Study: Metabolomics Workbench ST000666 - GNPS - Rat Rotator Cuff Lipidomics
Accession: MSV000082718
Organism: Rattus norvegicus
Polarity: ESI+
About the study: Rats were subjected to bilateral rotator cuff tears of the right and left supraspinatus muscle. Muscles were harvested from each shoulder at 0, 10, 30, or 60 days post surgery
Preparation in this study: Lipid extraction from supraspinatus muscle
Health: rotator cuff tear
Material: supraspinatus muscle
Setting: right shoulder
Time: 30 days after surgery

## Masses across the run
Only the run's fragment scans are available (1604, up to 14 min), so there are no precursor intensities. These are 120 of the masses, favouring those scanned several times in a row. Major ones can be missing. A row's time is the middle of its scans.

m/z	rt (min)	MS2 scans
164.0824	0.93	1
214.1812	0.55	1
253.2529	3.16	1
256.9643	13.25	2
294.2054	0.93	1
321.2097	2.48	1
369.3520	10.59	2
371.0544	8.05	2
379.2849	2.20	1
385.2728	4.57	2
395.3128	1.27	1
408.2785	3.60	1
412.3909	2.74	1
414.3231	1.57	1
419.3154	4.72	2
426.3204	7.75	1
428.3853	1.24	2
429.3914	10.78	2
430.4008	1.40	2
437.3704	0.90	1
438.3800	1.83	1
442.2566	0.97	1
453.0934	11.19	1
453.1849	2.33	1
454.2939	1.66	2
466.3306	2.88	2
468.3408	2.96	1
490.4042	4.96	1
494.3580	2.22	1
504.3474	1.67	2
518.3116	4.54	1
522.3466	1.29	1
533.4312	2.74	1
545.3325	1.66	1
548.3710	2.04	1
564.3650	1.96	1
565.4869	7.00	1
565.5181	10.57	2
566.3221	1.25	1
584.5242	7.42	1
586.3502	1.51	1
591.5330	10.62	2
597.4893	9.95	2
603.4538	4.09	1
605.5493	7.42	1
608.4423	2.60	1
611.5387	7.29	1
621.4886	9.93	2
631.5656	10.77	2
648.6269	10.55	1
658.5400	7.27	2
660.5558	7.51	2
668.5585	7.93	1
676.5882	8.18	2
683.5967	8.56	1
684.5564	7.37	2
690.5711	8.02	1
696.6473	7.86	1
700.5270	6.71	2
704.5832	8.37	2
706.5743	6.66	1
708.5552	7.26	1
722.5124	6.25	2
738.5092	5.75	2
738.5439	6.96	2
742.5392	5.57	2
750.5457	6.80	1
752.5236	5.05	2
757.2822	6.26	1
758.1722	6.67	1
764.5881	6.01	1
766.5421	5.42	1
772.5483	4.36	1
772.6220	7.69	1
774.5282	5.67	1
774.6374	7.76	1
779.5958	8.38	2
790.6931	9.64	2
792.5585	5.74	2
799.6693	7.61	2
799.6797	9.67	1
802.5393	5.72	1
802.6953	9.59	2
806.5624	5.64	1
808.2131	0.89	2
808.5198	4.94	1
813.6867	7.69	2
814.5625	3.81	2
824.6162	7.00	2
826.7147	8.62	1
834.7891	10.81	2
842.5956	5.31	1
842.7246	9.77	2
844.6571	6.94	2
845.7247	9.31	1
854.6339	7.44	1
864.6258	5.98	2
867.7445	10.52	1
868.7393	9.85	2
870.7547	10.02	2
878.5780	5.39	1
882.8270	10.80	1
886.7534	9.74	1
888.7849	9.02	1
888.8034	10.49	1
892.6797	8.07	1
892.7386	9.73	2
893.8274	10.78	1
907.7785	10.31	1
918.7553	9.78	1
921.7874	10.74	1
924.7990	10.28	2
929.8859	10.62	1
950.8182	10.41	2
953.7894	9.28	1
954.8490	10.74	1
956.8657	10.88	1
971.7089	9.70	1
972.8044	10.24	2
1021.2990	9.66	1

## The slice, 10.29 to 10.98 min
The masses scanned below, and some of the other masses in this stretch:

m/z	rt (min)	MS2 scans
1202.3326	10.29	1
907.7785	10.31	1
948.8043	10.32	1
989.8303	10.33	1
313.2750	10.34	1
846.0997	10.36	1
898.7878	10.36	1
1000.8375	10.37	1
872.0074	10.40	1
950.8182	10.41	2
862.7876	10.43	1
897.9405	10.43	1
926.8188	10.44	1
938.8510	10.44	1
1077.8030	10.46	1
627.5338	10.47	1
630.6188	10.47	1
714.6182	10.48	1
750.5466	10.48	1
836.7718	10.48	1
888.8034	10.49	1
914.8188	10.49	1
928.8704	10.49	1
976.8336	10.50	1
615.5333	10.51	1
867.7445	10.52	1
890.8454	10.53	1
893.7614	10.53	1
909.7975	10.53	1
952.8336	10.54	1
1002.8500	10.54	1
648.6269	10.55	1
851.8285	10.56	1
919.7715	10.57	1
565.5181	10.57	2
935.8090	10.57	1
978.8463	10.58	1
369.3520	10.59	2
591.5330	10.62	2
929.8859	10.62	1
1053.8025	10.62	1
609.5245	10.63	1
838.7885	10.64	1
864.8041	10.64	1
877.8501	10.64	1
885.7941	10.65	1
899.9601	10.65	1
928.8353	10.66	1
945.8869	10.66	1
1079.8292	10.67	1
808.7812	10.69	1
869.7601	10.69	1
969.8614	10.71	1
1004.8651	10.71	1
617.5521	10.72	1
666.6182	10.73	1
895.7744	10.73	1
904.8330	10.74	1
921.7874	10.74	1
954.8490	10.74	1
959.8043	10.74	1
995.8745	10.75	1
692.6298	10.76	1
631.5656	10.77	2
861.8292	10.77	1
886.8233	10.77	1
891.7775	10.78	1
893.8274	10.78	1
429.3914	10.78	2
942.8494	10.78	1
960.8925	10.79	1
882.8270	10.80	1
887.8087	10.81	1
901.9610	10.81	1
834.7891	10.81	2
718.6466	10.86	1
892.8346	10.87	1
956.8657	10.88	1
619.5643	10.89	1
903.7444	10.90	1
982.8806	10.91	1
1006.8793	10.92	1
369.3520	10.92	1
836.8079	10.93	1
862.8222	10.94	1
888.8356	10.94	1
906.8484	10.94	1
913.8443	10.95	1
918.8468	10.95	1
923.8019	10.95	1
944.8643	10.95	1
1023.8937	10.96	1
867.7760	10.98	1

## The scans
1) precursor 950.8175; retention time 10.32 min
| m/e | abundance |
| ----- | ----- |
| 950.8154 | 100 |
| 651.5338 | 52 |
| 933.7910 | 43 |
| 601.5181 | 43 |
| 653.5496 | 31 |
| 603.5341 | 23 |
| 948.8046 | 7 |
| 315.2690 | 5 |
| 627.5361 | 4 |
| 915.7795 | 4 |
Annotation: [M+NH4]+ of TG 58:7, C61H104O6 (rule-based lipid annotation). Sum composition; the individual chains are not resolved.
Fragment ions: 315.2690: C22H35O+ | 601.5181: C39H69O4+ | 603.5341: C39H71O4+ | 627.5361: C41H71O4+ | 651.5338: C43H71O4+ | 653.5496: C43H73O4+ | 915.7795: C61H103O5+ loss of H2O + NH3 | 933.7910: C61H105O6+ loss of NH3 | 950.8154: precursor

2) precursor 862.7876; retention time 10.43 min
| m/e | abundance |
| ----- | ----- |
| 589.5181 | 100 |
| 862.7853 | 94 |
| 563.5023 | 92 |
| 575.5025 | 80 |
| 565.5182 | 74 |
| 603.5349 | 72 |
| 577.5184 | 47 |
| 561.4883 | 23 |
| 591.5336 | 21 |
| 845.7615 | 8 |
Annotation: triacylglycerol; TG 51:2; C54H100O6; [M+NH4]+. Sum composition; the individual chains are not resolved.
Fragment ions: 561.4883: C36H65O4+ | 563.5023: C36H67O4+ | 565.5182: C36H69O4+ | 575.5025: C37H67O4+ | 577.5184: C37H69O4+ | 589.5181: C38H69O4+ | 591.5336: C38H71O4+ | 603.5349: C39H71O4+ | 845.7615: C54H101O6+ loss of NH3 | 862.7853: precursor

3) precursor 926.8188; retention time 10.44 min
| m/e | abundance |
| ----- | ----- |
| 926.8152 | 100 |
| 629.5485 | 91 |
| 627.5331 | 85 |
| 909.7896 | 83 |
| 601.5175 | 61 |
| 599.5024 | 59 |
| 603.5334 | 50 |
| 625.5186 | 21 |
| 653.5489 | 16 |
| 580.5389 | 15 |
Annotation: triacylglycerol; TG 56:5; C59H104O6; [M+NH4]+.
Fragment ions: 599.5024: C39H67O4+ | 601.5175: C39H69O4+ | 603.5334: C39H71O4+ | 625.5186: C41H69O4+ | 627.5331: C41H71O4+ | 629.5485: C41H73O4+ | 653.5489: C43H73O4+ | 909.7896: C59H105O6+ loss of NH3 | 926.8152: precursor

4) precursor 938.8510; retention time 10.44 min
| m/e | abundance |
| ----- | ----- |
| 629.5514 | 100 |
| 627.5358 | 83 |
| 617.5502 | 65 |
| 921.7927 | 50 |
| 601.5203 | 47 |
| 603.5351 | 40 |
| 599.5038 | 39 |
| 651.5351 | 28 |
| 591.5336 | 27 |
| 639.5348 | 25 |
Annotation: Tentative composition C61H112NO5+. This ion alone may not settle the call. Confidence 0.56.
Fragment ions: 591.5336: C38H71O4+ | 599.5038: C39H67O4+ | 601.5203: C39H69O4+ | 603.5351: C39H71O4+ | 617.5502: C40H73O4+ | 627.5358: C41H71O4+ | 629.5514: C41H73O4+ | 639.5348: C42H71O4+

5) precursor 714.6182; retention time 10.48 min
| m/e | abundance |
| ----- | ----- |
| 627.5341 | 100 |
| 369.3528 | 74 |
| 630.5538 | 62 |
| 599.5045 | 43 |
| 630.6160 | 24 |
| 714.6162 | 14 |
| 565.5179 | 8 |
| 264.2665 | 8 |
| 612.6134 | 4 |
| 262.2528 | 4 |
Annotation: Tentative composition C49H80NO2+. Confidence 0.56.
Fragment ions: 262.2528: C18H32N+ | 369.3528: C27H45+ | 599.5045: C42H65NO+• | 627.5341: C44H69NO+• | 714.6162: precursor

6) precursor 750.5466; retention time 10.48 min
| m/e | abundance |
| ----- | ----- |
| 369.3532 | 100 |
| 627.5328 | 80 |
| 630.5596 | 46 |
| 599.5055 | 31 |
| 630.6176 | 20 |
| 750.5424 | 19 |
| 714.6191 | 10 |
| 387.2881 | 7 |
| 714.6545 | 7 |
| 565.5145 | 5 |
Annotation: Tentatively the lipid PE 38:4 (C43H78NO8P, [M+H-H2O]+). Confidence 0.58.
Fragment ions: 369.3532: C27H45+ | 387.2881: C25H39O3+ | 599.5055: C39H67O4+ | 627.5328: C41H71O4+ | 750.5424: precursor

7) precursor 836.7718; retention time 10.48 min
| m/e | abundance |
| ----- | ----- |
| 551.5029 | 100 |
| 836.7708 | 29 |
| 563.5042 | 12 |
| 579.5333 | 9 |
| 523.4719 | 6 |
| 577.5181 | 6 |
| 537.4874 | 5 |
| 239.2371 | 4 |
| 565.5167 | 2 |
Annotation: [M+NH4]+ of TG 49:1, C52H98O6 (rule-based lipid annotation).
Fragment ions: 239.2371: C16H31O+ | 523.4719: C33H63O4+ | 537.4874: C34H65O4+ | 551.5029: C35H67O4+ | 563.5042: C36H67O4+ | 577.5181: C37H69O4+ | 579.5333: C37H71O4+ | 836.7708: precursor

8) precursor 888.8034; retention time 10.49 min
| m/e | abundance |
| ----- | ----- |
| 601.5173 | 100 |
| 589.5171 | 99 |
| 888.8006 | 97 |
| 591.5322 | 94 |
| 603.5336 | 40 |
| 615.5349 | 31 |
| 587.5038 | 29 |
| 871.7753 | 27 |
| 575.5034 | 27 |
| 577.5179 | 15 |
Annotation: Lipid: TG 53:3 (C56H102O6, [M+NH4]+). Only the total of carbons and double bonds is known.
Fragment ions: 575.5034: C37H67O4+ | 577.5179: C37H69O4+ | 587.5038: C38H67O4+ | 589.5171: C38H69O4+ | 591.5322: C38H71O4+ | 601.5173: C39H69O4+ | 603.5336: C39H71O4+ | 615.5349: C40H71O4+ | 871.7753: C56H103O6+ loss of NH3 | 888.8006: precursor

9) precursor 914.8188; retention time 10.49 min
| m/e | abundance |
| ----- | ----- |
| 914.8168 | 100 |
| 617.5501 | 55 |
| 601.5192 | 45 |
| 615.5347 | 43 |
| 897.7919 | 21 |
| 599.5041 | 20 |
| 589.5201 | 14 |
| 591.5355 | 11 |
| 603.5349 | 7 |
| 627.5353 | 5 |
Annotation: Level 3: TG 55:4 | C58H104O6 | [M+NH4]+. Only the total of carbons and double bonds is known.
Fragment ions: 589.5201: C38H69O4+ | 591.5355: C38H71O4+ | 599.5041: C39H67O4+ | 601.5192: C39H69O4+ | 603.5349: C39H71O4+ | 615.5347: C40H71O4+ | 617.5501: C40H73O4+ | 627.5353: C41H71O4+ | 897.7919: C58H105O6+ loss of NH3 | 914.8168: precursor

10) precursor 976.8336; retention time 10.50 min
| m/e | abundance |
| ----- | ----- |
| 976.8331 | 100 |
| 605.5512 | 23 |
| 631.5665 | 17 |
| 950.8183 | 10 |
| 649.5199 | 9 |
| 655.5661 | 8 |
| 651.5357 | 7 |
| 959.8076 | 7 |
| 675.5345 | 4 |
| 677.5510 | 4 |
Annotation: The ion is C63H110NO6+. Confidence 0.98.
Fragment ions: 605.5512: C39H73O4+ | 631.5665: C41H75O4+ | 649.5199: C43H69O4+ | 651.5357: C43H71O4+ | 655.5661: C43H75O4+ | 675.5345: C45H71O4+ | 677.5510: C45H73O4+ | 950.8183: C61H108NO6+ loss of C2H2 | 959.8076: C63H107O6+ loss of NH3 | 976.8331: precursor

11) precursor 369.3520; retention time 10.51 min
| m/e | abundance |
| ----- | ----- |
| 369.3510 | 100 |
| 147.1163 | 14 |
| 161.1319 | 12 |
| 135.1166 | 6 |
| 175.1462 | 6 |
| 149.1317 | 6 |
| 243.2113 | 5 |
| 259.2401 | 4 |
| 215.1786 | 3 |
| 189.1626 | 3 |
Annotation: The ion is C27H45+. Confidence 1.00. Class: Steroids and steroid derivatives.
Fragment ions: 135.1166: C10H15+ | 147.1163: C11H15+ | 149.1317: C11H17+ | 161.1319: C12H17+ | 189.1626: C14H21+ | 215.1786: C16H23+ | 243.2113: C18H27+ | 369.3510: precursor

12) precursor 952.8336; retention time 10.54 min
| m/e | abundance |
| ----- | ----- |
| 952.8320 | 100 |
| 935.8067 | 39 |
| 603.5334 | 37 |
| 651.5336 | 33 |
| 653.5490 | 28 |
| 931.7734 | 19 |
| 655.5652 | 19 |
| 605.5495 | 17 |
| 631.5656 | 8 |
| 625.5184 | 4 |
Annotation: triacylglycerol; TG 58:6; C61H106O6; [M+NH4]+. Sum composition; the individual chains are not resolved.
Fragment ions: 603.5334: C39H71O4+ | 605.5495: C39H73O4+ | 625.5184: C41H69O4+ | 631.5656: C41H75O4+ | 651.5336: C43H71O4+ | 653.5490: C43H73O4+ | 655.5652: C43H75O4+ | 935.8067: C61H107O6+ loss of NH3 | 952.8320: precursor

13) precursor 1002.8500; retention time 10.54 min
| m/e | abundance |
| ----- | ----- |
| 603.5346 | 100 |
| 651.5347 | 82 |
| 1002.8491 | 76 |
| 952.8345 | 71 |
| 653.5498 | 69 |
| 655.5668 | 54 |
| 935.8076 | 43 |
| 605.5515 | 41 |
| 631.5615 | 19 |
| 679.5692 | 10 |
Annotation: The ion is C65H112NO6+. Confidence 0.96. Class: Glycerolipids.
Fragment ions: 603.5346: C39H71O4+ | 605.5515: C39H73O4+ | 651.5347: C43H71O4+ | 653.5498: C43H73O4+ | 655.5668: C43H75O4+ | 679.5692: C45H75O4+ | 935.8076: C61H107O6+ loss of C4H5N | 952.8345: C61H110NO6+ loss of C4H2 | 1002.8491: precursor

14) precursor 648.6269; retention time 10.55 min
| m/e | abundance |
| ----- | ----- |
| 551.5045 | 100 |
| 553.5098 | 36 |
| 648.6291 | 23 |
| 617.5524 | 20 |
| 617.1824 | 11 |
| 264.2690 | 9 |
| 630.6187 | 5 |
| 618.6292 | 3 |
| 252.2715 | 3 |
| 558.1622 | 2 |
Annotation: Likely inorganic or metal-containing ion. Confidence 0.65.

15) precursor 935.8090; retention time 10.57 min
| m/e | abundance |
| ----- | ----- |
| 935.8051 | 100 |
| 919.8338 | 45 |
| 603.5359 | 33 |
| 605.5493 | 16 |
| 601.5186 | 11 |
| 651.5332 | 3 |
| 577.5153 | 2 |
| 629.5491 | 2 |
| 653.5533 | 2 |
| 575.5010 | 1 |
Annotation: Comes out with scan 12, and together they fit one molecule, C61H106O6, as [M+NH4]+ there and [M+H]+ here. So this ion is probably C61H107O6+.
Fragment ions: 601.5186: C39H69O4+ | 603.5359: C39H71O4+ | 605.5493: C39H73O4+ | 651.5332: C43H71O4+ | 935.8051: precursor

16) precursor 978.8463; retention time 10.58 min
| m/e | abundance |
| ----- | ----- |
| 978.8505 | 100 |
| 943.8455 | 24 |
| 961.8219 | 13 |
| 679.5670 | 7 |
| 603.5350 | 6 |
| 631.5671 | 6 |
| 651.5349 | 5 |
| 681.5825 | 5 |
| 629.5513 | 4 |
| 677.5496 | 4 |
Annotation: [M+NH4]+ of TG 60:7, C63H108O6 (rule-based lipid annotation). Only the total of carbons and double bonds is known.
Fragment ions: 603.5350: C39H71O4+ | 629.5513: C41H73O4+ | 631.5671: C41H75O4+ | 651.5349: C43H71O4+ | 677.5496: C45H73O4+ | 679.5670: C45H75O4+ | 681.5825: C45H77O4+ | 961.8219: C63H109O6+ loss of NH3 | 978.8505: precursor

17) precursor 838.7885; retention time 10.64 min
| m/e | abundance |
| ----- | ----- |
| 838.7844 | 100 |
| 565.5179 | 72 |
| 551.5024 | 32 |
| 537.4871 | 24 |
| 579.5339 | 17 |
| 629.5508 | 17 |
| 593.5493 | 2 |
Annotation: [M+NH4]+ of TG 49:0, C52H100O6 (rule-based lipid annotation).
Fragment ions: 537.4871: C34H65O4+ | 551.5024: C35H67O4+ | 565.5179: C36H69O4+ | 579.5339: C37H71O4+ | 838.7844: precursor

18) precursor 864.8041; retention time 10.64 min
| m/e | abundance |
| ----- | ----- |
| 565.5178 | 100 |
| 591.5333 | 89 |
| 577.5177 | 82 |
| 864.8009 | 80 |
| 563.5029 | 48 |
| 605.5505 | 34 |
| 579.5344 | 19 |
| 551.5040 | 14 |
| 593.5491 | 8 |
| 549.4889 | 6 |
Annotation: Level 3: TG 51:1 | C54H102O6 | [M+NH4]+.
Fragment ions: 549.4889: C35H65O4+ | 551.5040: C35H67O4+ | 563.5029: C36H67O4+ | 565.5178: C36H69O4+ | 577.5177: C37H69O4+ | 579.5344: C37H71O4+ | 591.5333: C38H71O4+ | 593.5491: C38H73O4+ | 605.5505: C39H73O4+ | 864.8009: precursor

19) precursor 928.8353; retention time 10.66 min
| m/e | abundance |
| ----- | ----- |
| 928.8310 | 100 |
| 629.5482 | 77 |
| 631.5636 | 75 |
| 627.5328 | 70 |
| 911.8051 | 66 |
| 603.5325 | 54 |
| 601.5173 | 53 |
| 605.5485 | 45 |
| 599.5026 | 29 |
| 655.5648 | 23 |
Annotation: Level 3: TG 56:4 | C59H106O6 | [M+NH4]+. Only the total of carbons and double bonds is known.
Fragment ions: 599.5026: C39H67O4+ | 601.5173: C39H69O4+ | 603.5325: C39H71O4+ | 605.5485: C39H73O4+ | 627.5328: C41H71O4+ | 629.5482: C41H73O4+ | 631.5636: C41H75O4+ | 655.5648: C43H75O4+ | 911.8051: C59H107O6+ loss of NH3 | 928.8310: precursor

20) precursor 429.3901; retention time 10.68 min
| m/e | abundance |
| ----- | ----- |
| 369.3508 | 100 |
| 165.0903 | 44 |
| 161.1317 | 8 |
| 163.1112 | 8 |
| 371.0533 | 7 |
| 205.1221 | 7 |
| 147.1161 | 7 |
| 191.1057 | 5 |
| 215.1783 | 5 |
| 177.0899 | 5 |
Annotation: Small ions: 161.1317 C12H17+, 147.1161 C11H15+. No formula scored well. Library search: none.

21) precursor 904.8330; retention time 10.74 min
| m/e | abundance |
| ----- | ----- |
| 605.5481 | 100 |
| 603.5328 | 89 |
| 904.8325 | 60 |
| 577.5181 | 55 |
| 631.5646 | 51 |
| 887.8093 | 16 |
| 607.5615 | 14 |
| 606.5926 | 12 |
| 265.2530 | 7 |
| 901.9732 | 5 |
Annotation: Lipid: TG 54:2 (C57H106O6, [M+NH4]+). Sum composition; the individual chains are not resolved.
Fragment ions: 265.2530: C18H33O+ | 577.5181: C37H69O4+ | 603.5328: C39H71O4+ | 605.5481: C39H73O4+ | 631.5646: C41H75O4+ | 887.8093: C57H107O6+ loss of NH3 | 904.8325: precursor

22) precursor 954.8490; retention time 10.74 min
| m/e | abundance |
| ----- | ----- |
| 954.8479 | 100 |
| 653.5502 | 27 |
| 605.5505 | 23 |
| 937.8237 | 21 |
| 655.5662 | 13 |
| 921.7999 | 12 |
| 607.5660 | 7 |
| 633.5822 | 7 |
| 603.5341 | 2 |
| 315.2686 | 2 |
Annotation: triacylglycerol; TG 58:5; C61H108O6; [M+NH4]+. Sum composition; the individual chains are not resolved.
Fragment ions: 315.2686: C22H35O+ | 603.5341: C39H71O4+ | 605.5505: C39H73O4+ | 607.5660: C39H75O4+ | 633.5822: C41H77O4+ | 653.5502: C43H73O4+ | 655.5662: C43H75O4+ | 937.8237: C61H109O6+ loss of NH3 | 954.8479: precursor

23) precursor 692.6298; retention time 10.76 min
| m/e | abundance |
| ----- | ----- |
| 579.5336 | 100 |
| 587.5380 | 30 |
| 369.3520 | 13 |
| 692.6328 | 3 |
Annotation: Likely inorganic or metal-containing ion. Confidence 0.80.

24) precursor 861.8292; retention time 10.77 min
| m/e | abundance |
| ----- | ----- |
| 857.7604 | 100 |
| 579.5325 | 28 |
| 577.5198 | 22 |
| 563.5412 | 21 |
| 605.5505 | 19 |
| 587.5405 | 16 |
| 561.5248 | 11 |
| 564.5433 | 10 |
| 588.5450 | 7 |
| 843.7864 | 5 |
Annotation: Tentative composition C56H109O5+. This ion alone may not settle the call.

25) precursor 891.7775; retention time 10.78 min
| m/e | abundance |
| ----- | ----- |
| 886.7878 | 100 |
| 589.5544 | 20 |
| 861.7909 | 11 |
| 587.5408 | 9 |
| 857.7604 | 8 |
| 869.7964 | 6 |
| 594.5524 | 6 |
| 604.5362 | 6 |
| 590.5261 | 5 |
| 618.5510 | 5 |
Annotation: The ion is C57H104NaO5+. This ion alone may not settle the call. Much of the strong signal is not assigned to this ion.

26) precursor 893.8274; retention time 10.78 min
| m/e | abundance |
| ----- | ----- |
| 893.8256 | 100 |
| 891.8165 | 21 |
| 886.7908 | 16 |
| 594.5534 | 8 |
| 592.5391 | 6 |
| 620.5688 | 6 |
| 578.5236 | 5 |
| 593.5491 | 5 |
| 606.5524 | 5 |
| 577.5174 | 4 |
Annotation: Tentative composition C55H109N2O6+. This ion alone may not settle the call.

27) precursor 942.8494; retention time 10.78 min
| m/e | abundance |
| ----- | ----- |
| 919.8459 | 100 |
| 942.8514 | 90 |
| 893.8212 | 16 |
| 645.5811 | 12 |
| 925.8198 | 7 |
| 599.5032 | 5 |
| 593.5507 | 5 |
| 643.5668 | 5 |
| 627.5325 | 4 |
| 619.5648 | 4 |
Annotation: The ion is C60H112NO6+.

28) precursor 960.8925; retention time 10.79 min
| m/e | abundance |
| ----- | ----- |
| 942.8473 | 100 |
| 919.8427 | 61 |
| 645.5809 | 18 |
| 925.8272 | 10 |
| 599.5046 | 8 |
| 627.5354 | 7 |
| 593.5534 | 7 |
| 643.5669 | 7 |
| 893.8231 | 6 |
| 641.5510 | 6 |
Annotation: Tentative composition C61H118NO6+.

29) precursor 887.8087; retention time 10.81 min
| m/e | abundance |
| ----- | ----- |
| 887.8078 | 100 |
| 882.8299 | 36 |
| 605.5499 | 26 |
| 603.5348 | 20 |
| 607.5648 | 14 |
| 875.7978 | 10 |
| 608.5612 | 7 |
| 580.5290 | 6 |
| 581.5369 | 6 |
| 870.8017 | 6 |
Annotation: Comes out with scan 21, and the two masses fit one molecule, C57H106O6, as [M+NH4]+ there and [M+H]+ here. That would make the ion C57H107O6+.

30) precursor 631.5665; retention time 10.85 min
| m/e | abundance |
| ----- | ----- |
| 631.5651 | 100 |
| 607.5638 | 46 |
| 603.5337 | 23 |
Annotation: Tentative composition C41H75O4+.

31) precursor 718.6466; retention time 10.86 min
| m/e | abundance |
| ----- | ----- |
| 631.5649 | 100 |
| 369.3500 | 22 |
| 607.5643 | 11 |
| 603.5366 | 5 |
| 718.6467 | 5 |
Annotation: Tentative composition C49H84NO2+. This scan alone may not settle the call. Confidence 0.68.
Fragment ions: 369.3500: C27H45+ | 631.5649: C44H73NO+• | 718.6467: precursor

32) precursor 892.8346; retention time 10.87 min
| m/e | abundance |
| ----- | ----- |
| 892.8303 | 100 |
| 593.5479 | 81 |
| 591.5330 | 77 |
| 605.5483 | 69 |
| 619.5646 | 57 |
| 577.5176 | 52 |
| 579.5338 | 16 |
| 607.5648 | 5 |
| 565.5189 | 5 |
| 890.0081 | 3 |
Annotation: [M+NH4]+ of TG 53:1, C56H106O6 (rule-based lipid annotation). Sum composition; the individual chains are not resolved.
Fragment ions: 565.5189: C36H69O4+ | 577.5176: C37H69O4+ | 579.5338: C37H71O4+ | 591.5330: C38H71O4+ | 593.5479: C38H73O4+ | 605.5483: C39H73O4+ | 607.5648: C39H75O4+ | 619.5646: C40H75O4+ | 892.8303: precursor

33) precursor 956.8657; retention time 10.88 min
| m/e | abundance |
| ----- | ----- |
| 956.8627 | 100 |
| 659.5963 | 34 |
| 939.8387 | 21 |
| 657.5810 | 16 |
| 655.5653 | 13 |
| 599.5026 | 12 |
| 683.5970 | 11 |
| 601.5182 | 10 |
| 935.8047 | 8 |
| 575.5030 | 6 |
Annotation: triacylglycerol; TG 58:4; C61H110O6; [M+NH4]+. Sum composition; the individual chains are not resolved.
Fragment ions: 575.5030: C37H67O4+ | 599.5026: C39H67O4+ | 601.5182: C39H69O4+ | 655.5653: C43H75O4+ | 657.5810: C43H77O4+ | 659.5963: C43H79O4+ | 683.5970: C45H79O4+ | 939.8387: C61H111O6+ loss of NH3 | 956.8627: precursor

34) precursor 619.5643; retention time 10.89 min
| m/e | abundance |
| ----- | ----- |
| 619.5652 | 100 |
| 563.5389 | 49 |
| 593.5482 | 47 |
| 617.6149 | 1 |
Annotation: Likely inorganic or metal-containing ion. Confidence 0.80.

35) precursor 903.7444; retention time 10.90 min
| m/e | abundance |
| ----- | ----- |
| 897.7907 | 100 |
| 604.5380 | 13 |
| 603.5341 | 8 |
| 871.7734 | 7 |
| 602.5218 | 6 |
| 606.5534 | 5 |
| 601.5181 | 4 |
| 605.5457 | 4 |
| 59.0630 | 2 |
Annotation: Tentative composition C59H99O6+.

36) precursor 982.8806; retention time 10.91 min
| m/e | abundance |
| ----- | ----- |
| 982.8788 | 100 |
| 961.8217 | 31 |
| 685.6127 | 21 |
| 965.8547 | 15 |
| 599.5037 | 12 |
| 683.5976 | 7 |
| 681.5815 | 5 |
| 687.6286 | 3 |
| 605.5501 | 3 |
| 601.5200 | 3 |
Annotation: Level 3: TG 60:5 | C63H112O6 | [M+NH4]+. Only the total of carbons and double bonds is known.
Fragment ions: 599.5037: C39H67O4+ | 601.5200: C39H69O4+ | 605.5501: C39H73O4+ | 681.5815: C45H77O4+ | 683.5976: C45H79O4+ | 685.6127: C45H81O4+ | 687.6286: C45H83O4+ | 965.8547: C63H113O6+ loss of NH3 | 982.8788: precursor

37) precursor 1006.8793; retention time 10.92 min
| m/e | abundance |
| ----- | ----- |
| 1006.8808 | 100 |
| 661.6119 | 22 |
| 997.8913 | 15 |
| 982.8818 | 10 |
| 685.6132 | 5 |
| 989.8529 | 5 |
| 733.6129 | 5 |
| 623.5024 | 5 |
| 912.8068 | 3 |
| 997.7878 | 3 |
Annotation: The ion is C65H116NO6+. Confidence 0.99. Class: Glycerolipids.
Fragment ions: 623.5024: C41H67O4+ | 661.6119: C43H81O4+ | 685.6132: C45H81O4+ | 733.6129: C49H81O4+ | 989.8529: C65H113O6+ loss of NH3 | 1006.8808: precursor

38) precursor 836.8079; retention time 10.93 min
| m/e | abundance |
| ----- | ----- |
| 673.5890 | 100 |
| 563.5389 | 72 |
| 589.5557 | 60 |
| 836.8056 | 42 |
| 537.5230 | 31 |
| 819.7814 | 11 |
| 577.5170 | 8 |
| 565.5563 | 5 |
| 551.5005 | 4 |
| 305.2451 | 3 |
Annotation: The ion is C53H106NO5+. Much of the strong signal is not assigned to this ion.

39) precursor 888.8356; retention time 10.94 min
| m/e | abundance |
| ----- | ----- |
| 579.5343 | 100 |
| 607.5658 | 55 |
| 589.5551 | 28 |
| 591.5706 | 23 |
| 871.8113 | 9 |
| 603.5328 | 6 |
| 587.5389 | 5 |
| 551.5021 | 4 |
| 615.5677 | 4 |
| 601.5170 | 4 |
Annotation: Ion C57H110NO5+, likely [M+NH4]+ of C57H106O5; structure open. Confidence 0.81. Class: Glycerolipids. This scan alone may not settle the call.
Fragment ions: 551.5021: C35H67O4+ | 579.5343: C37H71O4+ | 587.5389: C39H71O3+ | 589.5551: C39H73O3+ | 591.5706: C39H75O3+ | 603.5328: C39H71O4+ | 607.5658: C39H75O4+ | 615.5677: C41H75O3+ | 871.8113: C57H107O5+ loss of NH3

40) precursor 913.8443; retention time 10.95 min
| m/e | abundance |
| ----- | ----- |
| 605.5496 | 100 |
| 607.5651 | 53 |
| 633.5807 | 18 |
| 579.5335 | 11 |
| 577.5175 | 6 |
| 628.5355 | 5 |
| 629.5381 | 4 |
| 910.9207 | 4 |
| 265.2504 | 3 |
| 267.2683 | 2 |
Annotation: Tentative composition C59H110NO5+. The selected precursor is its M+1 isotope peak. Confidence 0.68.

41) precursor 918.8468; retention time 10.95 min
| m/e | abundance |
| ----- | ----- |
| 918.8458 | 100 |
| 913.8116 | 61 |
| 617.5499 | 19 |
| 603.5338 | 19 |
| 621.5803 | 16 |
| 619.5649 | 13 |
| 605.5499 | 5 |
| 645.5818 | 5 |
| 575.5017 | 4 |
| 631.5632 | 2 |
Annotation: Lipid: TG 55:2 (C58H108O6, [M+NH4]+).
Fragment ions: 575.5017: C37H67O4+ | 603.5338: C39H71O4+ | 605.5499: C39H73O4+ | 617.5499: C40H73O4+ | 619.5649: C40H75O4+ | 621.5803: C40H77O4+ | 645.5818: C42H77O4+ | 918.8458: precursor

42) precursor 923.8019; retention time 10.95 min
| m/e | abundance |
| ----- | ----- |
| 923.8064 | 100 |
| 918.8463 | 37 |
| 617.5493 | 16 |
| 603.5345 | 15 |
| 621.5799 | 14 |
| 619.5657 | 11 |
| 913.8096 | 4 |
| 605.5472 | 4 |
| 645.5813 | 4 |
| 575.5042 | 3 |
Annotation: Appears at about the same time as scan 41, and together they fit one molecule, C58H108O6, as [M+NH4]+ there and [M+Na]+ here. The ion is then C58H108NaO6+.

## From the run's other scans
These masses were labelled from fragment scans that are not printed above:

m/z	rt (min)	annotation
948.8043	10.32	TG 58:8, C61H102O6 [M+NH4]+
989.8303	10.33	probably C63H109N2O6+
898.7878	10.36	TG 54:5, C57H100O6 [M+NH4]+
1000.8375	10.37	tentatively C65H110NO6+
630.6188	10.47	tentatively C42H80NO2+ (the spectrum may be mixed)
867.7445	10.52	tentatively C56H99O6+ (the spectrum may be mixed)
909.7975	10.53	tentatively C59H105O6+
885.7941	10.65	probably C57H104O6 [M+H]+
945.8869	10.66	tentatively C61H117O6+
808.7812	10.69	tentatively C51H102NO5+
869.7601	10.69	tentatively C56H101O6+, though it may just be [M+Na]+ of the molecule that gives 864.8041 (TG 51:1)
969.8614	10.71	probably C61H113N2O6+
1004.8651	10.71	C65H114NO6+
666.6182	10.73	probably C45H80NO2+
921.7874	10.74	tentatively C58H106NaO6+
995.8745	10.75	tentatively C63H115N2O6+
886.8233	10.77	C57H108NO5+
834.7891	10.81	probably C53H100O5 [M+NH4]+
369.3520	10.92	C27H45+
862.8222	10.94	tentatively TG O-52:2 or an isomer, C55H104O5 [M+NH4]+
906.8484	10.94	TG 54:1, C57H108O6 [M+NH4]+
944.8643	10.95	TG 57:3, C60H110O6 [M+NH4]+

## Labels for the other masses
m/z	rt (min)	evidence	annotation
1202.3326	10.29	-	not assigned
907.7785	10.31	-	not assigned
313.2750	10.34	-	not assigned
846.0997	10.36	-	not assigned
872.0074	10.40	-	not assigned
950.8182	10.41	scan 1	TG 58:7, C61H104O6 [M+NH4]+
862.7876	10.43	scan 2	TG 51:2, C54H100O6 [M+NH4]+
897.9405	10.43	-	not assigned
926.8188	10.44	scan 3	TG 56:5, C59H104O6 [M+NH4]+
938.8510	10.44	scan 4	tentatively C61H112NO5+
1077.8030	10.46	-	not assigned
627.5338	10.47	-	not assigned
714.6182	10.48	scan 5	tentatively C49H80NO2+
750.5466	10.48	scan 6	tentatively PE 38:4, C43H78NO8P [M+H-H2O]+
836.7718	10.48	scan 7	TG 49:1, C52H98O6 [M+NH4]+
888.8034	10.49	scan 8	TG 53:3, C56H102O6 [M+NH4]+
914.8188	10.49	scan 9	TG 55:4, C58H104O6 [M+NH4]+
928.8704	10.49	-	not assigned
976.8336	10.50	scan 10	C63H110NO6+
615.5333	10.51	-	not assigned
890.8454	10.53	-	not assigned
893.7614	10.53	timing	probably [M+Na]+ of the molecule that gives 888.8034 (TG 53:3)
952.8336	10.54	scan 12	TG 58:6, C61H106O6 [M+NH4]+
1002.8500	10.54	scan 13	C65H112NO6+
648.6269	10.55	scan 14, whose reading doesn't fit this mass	not assigned
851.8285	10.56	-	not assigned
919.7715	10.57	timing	probably [M+Na]+ of the molecule that gives 914.8188 (TG 55:4)
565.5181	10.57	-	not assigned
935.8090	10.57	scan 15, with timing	probably [M+H]+ of the molecule that gives 952.8336 (TG 58:6)
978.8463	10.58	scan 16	TG 60:7, C63H108O6 [M+NH4]+
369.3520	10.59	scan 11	C27H45+
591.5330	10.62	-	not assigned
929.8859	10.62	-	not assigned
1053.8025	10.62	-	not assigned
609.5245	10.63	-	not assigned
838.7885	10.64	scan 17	TG 49:0, C52H100O6 [M+NH4]+
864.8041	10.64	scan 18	TG 51:1, C54H102O6 [M+NH4]+
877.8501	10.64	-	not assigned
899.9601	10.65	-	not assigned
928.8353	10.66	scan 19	TG 56:4, C59H106O6 [M+NH4]+
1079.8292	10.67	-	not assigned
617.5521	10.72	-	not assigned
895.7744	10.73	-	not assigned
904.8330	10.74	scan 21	TG 54:2, C57H106O6 [M+NH4]+
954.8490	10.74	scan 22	TG 58:5, C61H108O6 [M+NH4]+
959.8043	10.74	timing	probably [M+Na]+ of the molecule that gives 954.8490 (TG 58:5)
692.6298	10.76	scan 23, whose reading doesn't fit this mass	not assigned
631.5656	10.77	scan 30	tentatively C41H75O4+
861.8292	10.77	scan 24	tentatively C56H109O5+
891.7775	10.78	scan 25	probably C57H104NaO5+ (the spectrum may be mixed)
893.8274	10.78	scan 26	tentatively C55H109N2O6+
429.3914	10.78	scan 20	not assigned
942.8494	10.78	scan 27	probably C60H112NO6+
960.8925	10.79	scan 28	tentatively C61H118NO6+
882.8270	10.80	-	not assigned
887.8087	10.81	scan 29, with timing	probably [M+H]+ of the molecule that gives 904.8330 (TG 54:2)
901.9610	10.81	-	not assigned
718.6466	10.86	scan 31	tentatively C49H84NO2+
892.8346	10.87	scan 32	TG 53:1, C56H106O6 [M+NH4]+
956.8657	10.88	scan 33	TG 58:4, C61H110O6 [M+NH4]+
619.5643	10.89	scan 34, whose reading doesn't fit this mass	not assigned
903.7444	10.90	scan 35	tentatively C59H99O6+
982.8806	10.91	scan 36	TG 60:5, C63H112O6 [M+NH4]+
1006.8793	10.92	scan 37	C65H116NO6+
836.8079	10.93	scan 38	probably C53H106NO5+ (the spectrum may be mixed)
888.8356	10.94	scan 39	probably C57H106O5 [M+NH4]+
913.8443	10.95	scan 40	perhaps an isotope peak of C59H110NO5+
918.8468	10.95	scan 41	TG 55:2, C58H108O6 [M+NH4]+
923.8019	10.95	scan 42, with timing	probably [M+Na]+ of the molecule that gives 918.8468 (TG 55:2)
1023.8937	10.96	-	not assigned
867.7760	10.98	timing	probably [M+Na]+ of the molecule that gives 862.8222 (tentatively TG O-52:2 or an isomer)

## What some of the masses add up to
- At 10.49 min, 2 masses probably come from one molecule, TG 53:3 (C56H102O6): 888.8034 [M+NH4]+ and 893.7614 [M+Na]+.
- At 10.49 min, 2 masses probably come from one molecule, TG 55:4 (C58H104O6): 914.8188 [M+NH4]+ and 919.7715 [M+Na]+.
- At 10.54 min, 2 masses probably come from one molecule, TG 58:6 (C61H106O6): 952.8336 [M+NH4]+ and 935.8090 [M+H]+.
- At 10.74 min, 2 masses probably come from one molecule, TG 54:2 (C57H106O6): 904.8330 [M+NH4]+ and 887.8087 [M+H]+.
- At 10.74 min, 2 masses probably come from one molecule, TG 58:5 (C61H108O6): 954.8490 [M+NH4]+ and 959.8043 [M+Na]+.
- At 10.94 min, 2 masses probably come from one molecule, tentatively TG O-52:2 or an isomer (C55H104O5): 862.8222 [M+NH4]+ and 867.7760 [M+Na]+.
- At 10.95 min, 2 masses probably come from one molecule, TG 55:2 (C58H108O6): 918.8468 [M+NH4]+ and 923.8019 [M+Na]+.